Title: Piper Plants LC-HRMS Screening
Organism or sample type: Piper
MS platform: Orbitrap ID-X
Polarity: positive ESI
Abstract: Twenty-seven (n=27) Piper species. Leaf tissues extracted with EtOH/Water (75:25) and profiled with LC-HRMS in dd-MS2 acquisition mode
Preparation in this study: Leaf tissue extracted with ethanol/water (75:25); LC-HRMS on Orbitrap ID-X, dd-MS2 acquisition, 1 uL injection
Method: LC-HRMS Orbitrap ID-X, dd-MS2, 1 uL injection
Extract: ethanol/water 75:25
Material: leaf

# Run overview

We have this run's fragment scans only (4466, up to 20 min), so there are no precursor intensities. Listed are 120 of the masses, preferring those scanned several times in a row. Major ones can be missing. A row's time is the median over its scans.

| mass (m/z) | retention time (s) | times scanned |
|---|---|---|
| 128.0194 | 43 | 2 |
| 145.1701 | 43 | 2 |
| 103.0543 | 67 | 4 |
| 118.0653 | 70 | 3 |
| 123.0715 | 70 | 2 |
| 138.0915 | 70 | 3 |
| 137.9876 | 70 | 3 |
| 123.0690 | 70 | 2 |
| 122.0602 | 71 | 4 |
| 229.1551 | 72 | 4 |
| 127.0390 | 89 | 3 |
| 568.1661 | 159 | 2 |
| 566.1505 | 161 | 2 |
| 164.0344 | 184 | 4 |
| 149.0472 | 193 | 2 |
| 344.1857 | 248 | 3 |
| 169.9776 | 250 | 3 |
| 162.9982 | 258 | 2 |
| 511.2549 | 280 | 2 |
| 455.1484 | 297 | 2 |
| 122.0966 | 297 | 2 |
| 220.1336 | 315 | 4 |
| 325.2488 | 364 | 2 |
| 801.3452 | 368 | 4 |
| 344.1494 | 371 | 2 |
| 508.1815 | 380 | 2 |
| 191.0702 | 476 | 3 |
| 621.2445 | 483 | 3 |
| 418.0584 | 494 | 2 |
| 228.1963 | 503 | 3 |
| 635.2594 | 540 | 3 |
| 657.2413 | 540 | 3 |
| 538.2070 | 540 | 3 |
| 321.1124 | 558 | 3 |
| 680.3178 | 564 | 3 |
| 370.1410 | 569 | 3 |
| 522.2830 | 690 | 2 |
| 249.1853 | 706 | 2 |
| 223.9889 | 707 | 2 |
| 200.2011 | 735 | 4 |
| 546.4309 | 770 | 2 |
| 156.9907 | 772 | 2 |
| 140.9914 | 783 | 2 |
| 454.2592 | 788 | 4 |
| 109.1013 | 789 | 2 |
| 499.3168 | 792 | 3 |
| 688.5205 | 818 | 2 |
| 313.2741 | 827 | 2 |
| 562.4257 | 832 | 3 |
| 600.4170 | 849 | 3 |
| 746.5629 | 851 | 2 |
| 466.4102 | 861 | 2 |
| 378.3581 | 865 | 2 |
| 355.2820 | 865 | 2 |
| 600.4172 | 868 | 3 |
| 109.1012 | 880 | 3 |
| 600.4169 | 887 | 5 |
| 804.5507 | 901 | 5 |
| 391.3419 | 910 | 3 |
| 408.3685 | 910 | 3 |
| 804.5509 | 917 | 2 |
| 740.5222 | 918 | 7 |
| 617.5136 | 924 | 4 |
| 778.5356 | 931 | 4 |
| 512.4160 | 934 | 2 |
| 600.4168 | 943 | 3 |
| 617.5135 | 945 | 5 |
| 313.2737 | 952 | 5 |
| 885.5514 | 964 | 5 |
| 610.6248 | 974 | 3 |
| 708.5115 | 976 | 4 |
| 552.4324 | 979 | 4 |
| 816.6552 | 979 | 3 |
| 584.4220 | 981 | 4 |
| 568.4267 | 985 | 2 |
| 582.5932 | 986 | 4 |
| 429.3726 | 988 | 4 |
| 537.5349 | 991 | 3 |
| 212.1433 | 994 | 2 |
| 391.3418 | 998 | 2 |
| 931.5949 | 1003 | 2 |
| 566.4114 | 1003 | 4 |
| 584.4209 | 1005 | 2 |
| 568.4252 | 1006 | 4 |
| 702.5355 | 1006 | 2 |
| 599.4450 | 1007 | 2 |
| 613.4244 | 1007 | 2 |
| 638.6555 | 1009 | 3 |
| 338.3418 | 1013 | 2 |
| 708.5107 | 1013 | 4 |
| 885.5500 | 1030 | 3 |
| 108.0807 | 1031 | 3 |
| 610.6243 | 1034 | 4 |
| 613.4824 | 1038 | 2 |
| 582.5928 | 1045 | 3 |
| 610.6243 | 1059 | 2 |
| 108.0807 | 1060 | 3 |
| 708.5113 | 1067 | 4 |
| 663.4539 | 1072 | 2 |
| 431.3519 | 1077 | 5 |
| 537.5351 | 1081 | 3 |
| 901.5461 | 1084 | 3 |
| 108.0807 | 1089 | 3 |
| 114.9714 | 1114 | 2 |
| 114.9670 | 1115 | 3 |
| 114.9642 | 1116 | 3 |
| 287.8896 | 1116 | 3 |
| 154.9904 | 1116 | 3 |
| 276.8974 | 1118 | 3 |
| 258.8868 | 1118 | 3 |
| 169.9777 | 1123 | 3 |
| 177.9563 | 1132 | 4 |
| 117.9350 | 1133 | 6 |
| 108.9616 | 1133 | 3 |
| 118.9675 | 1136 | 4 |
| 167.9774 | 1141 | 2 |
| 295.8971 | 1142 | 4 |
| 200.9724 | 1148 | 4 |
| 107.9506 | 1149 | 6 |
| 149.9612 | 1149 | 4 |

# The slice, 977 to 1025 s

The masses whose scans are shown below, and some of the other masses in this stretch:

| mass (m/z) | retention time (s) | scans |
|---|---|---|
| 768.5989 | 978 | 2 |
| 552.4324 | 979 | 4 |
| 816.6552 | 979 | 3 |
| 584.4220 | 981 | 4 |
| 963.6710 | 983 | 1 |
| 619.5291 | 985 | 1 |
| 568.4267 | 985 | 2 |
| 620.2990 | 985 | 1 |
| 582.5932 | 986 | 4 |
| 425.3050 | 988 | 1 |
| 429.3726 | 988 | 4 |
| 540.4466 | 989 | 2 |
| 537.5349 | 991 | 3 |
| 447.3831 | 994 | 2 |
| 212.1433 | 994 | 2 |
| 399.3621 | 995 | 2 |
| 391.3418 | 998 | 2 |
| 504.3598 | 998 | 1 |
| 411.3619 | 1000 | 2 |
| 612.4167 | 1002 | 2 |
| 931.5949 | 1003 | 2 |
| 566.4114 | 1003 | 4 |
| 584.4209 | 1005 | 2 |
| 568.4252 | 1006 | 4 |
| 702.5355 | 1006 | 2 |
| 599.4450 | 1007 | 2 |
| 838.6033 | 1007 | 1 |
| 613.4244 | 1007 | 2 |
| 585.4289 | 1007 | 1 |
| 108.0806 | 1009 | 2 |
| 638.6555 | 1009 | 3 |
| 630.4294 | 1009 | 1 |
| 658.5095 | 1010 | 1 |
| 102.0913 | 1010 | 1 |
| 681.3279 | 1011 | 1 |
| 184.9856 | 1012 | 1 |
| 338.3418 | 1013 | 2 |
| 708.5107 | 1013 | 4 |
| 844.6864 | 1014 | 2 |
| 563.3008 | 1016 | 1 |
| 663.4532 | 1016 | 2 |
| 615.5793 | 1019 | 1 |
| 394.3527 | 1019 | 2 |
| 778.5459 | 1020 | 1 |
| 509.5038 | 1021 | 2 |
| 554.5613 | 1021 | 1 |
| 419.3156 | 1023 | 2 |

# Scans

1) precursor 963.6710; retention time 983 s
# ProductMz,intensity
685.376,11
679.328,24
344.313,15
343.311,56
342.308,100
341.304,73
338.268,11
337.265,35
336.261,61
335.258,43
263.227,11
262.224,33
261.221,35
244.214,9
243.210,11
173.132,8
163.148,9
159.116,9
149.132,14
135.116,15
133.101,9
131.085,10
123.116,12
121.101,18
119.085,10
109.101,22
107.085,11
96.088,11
By mass alone: 149.132 C11H17+, 135.116 C10H15+, 123.116 C9H15+, 121.101 C9H13+, 109.101 C8H13+.

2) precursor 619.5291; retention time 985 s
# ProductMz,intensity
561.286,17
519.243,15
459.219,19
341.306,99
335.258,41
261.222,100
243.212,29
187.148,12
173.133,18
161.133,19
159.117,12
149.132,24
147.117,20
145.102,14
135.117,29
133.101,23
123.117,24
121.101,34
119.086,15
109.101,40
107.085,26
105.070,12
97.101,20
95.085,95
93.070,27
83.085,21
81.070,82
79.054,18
Likely formula C39H70O5 ([M+H]+, ion C39H71O5+). Likely class: Glycerolipids.

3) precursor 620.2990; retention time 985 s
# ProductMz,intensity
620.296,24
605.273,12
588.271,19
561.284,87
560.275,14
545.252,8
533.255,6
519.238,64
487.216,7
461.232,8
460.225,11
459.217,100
Neutral losses: CH4O to 588.271, C2H4O2 to 560.275.

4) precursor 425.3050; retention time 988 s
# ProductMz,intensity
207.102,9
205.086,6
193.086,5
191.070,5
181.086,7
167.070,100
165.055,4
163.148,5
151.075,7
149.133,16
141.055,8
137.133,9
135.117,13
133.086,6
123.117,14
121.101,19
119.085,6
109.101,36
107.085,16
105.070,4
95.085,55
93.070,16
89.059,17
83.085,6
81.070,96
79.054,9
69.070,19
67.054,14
Peaks explained: 167.070 C9H11O3+, 81.070 C6H9+. Likely formula C28H40O3 ([M+H]+, ion C28H41O3+). Likely class: Prenol lipids.
Structure candidates for C28H40O3 [M+H]+, most likely first: COC1=CC(=O)C(C)=C(CC=C(C)CCC=C(C)CCC=C(C)CCC=C(C)C)C1=O (45%); COC1=CC(=O)C(CC=C(C)CCC=C(C)CCC=C(C)CCC=C(C)C)=C(C)C1=O (in silico) (3%); something else (52%)

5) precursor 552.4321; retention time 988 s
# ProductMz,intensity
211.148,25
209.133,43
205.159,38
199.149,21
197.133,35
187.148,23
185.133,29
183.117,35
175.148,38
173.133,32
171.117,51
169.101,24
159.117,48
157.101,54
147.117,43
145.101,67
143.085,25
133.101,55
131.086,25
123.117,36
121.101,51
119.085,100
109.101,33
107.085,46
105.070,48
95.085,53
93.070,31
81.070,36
By mass alone: 157.101 C12H13+, 145.101 C11H13+, 133.101 C10H13+, 119.085 C9H11+, 95.085 C7H11+. Ranked ion formulas (unconfirmed): C38H54N3+, score 0.11.

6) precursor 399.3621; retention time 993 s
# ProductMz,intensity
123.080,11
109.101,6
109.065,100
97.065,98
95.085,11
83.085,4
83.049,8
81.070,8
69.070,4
Fragment formulas: 123.080 C8H11O+, 109.065 C7H9O+, 97.065 C6H9O+, 95.085 C7H11+. [M+H]+ of C28H46O; best candidate, uncertain: campest-4-en-3-one, CC(C)C(C)CCC(C)C1CCC2C3CCC4=CC(=O)CCC4(C)C3CCC12C. Likely class: Steroids and steroid derivatives.
Structure candidates for C28H46O [M+H]+, most likely first: campest-4-en-3-one, CC(C)C(C)CCC(C)C1CCC2C3CCC4=CC(=O)CCC4(C)C3CCC12C (70%); CCC(C)CCCC(C)C1CCC2C3CCC4=CC(=O)CCC4(C)C3CCC12C (3%); something else (27%)

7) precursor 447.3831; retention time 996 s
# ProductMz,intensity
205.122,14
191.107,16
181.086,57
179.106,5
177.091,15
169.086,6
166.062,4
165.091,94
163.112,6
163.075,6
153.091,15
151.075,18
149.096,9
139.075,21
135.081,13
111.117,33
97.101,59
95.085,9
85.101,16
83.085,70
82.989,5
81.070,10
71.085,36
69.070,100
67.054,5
Tentative composition C29H51O3+. Another ion of the same compound would help confirm this.

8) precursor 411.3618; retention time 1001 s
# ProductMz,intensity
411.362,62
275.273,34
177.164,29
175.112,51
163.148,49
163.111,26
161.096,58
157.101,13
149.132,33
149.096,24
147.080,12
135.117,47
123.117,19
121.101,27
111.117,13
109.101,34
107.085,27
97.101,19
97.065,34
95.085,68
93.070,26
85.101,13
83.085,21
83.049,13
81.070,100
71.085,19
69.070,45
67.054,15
Peaks explained: 175.112 C12H15O+, 163.148 C12H19+, 161.096 C11H13O+, 135.117 C10H15+, 95.085 C7H11+, 81.070 C6H9+. Likely formula C29H46O ([M+H]+, ion C29H47O+). Likely class: Steroids and steroid derivatives.
Structure candidates for C29H46O [M+H]+, most likely first: Stigmasta-4,6-dien-3-one, CCC(CCC(C)C1CCC2C3C=CC4=CC(=O)CCC4(C)C3CCC12C)C(C)C (28%); Stigmasta-3,5-dien-7-one, CCC(CCC(C)C1CCC2C3C(=O)C=C4C=CCCC4(C)C3CCC12C)C(C)C (8%); 2,4-Methylene cholesterol, C=C1CC2(C)C(=CCC3C2CCC2(C)C(C(C)CCCC(C)C)CCC32)C(=C)C1O (3%); something else (61%)

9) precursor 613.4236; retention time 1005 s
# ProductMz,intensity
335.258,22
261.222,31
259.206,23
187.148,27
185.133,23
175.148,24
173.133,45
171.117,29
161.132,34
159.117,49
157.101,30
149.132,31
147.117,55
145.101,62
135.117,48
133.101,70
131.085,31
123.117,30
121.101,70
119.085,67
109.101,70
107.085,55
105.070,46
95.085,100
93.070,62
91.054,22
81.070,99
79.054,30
Tentative composition C41H57O4+.

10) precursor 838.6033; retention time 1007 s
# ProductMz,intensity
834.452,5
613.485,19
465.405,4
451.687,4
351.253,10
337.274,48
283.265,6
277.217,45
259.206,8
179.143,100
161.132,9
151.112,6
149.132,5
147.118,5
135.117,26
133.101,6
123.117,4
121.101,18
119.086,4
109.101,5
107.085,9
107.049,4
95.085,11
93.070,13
By mass alone: 161.132 C12H17+, 135.117 C10H15+, 121.101 C9H13+, 95.085 C7H11+, 93.070 C7H9+.

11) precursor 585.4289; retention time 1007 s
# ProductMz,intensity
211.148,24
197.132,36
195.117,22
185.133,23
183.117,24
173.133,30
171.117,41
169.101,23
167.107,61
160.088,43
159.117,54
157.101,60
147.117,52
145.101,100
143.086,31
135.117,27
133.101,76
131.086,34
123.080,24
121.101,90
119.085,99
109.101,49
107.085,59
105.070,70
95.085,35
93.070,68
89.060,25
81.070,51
Fragments: 145.101 C11H13+, 121.101 C9H13+, 119.085 C9H11+. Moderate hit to Antheraxanthin, C12(C=CC(C)=CC=CC(C)=CC=CC=C(C)C=CC=C(C)C=CC3=C(C)CC(O)CC3(C)C)OC1(C)CC(O)CC2(C)C; C40H56O3 as [M+H]+. The formula is firmer than the structure. Class: Prenol lipids.

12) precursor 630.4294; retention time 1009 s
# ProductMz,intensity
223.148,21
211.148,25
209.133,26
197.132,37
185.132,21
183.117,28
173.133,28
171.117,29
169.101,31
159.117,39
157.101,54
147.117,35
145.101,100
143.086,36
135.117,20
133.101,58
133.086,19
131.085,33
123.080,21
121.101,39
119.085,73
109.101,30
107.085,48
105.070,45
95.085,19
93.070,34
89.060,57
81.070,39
By mass alone: 157.101 C12H13+, 145.101 C11H13+, 133.101 C10H13+, 119.085 C9H11+, 89.060 C4H9O2+. Often a marker: 89.060 (polyethylene glycol unit); isomers are possible.

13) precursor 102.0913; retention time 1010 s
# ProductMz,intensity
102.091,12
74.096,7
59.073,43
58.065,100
Composition C5H12NO+; not identified further. Likely class: Organonitrogen compounds.

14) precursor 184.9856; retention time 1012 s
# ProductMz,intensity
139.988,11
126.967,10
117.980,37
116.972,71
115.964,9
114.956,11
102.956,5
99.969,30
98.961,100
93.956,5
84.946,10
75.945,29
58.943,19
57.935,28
Reads as inorganic or metal-containing ion.

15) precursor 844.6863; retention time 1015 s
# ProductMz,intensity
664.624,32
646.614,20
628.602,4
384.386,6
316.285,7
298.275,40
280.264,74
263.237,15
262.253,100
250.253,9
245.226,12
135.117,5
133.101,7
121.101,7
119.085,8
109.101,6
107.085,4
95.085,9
Fragments: 280.264 C18H34NO+, 262.253 C18H32N+. Likely formula C48H93NO10 ([M+H]+, ion C48H94NO10+).

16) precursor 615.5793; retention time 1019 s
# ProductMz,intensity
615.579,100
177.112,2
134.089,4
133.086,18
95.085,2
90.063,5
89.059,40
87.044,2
Tentatively CCCCCCCCCCCCCCCCCC(=O)NCCNC(=O)CCCCCCCCCCCCCCCCC or a related isomer (C38H76N2O2, [M+Na]+). Another ion of the same compound would help confirm this.

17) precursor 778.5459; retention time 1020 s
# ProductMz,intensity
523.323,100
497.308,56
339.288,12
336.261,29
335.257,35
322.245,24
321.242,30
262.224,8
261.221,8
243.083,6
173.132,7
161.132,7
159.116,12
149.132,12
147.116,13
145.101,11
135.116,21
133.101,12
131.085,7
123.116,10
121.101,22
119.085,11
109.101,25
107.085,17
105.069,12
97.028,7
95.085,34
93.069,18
By mass alone: 135.116 C10H15+, 121.101 C9H13+, 109.101 C8H13+, 95.085 C7H11+, 93.069 C7H9+.

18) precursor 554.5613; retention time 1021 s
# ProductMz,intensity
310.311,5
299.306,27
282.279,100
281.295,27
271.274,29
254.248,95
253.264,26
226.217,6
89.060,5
By mass alone: 89.060 C4H9O2+. Ranked ion formulas (unconfirmed): C34H72N3O2+, score 0.11.

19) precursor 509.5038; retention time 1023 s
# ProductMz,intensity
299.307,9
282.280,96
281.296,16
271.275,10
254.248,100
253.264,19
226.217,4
Likely formula C32H64N2O2 ([M+H]+, ion C32H65N2O2+). Likely class: Fatty Acyls.
Structure candidates for C32H64N2O2 [M+H]+, most likely first: N-[2-(tetradecanoylamino)ethyl]hexadecanamide, CCCCCCCCCCCCCCCC(=O)NCCNC(=O)CCCCCCCCCCCCC (50%); something else (50%)

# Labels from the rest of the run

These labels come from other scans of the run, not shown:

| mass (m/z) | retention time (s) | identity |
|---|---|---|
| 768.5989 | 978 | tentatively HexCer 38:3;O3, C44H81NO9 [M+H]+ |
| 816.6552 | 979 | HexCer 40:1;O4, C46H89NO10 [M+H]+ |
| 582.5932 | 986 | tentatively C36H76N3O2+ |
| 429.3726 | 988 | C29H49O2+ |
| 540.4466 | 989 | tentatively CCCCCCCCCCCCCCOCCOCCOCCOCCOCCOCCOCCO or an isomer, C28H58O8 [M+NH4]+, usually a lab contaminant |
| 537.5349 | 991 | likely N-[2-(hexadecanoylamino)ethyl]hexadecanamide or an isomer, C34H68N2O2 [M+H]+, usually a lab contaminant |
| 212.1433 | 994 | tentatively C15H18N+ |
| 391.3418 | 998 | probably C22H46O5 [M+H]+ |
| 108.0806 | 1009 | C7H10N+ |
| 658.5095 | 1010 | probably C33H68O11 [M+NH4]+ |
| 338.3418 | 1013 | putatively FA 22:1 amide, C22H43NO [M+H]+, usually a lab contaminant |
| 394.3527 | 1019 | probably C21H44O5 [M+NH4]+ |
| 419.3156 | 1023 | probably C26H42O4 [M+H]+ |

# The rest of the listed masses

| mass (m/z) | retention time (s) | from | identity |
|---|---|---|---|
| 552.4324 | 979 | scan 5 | unlabelled |
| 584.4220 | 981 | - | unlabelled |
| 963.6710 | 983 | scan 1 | unlabelled |
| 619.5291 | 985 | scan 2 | probably C39H70O5 [M+H]+ |
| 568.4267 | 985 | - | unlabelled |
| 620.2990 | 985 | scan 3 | unlabelled |
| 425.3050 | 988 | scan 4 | probably C28H40O3 [M+H]+ |
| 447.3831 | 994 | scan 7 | tentatively C29H51O3+ |
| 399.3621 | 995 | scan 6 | tentatively campest-4-en-3-one, C28H46O [M+H]+ |
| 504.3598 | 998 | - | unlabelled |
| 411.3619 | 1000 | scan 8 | probably C29H46O [M+H]+ |
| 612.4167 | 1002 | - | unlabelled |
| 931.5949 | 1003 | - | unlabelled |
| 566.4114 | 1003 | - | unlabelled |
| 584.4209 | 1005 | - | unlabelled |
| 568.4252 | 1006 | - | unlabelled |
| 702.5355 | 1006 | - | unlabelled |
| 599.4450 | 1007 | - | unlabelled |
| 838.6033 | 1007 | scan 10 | unlabelled |
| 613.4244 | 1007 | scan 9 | tentatively C41H57O4+ |
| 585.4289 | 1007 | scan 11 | tentatively Antheraxanthin or an isomer, C40H56O3 [M+H]+ |
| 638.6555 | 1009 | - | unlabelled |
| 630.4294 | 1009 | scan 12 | unlabelled |
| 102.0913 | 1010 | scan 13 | C5H12NO+ |
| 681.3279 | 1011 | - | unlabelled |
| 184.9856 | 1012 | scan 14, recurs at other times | probably an inorganic or metal-containing ion (perhaps background, or a peak's tail) |
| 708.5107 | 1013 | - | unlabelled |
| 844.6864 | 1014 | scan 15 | probably C48H93NO10 [M+H]+ |
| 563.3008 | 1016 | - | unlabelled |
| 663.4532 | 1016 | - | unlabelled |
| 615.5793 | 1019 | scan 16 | tentatively CCCCCCCCCCCCCCCCCC(=O)NCCNC(=O)CCCCCCCCCCCCCCCCC or an isomer, C38H76N2O2 [M+Na]+, usually a lab contaminant |
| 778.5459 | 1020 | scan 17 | unlabelled |
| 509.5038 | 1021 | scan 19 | probably C32H64N2O2 [M+H]+ |
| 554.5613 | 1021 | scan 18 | unlabelled |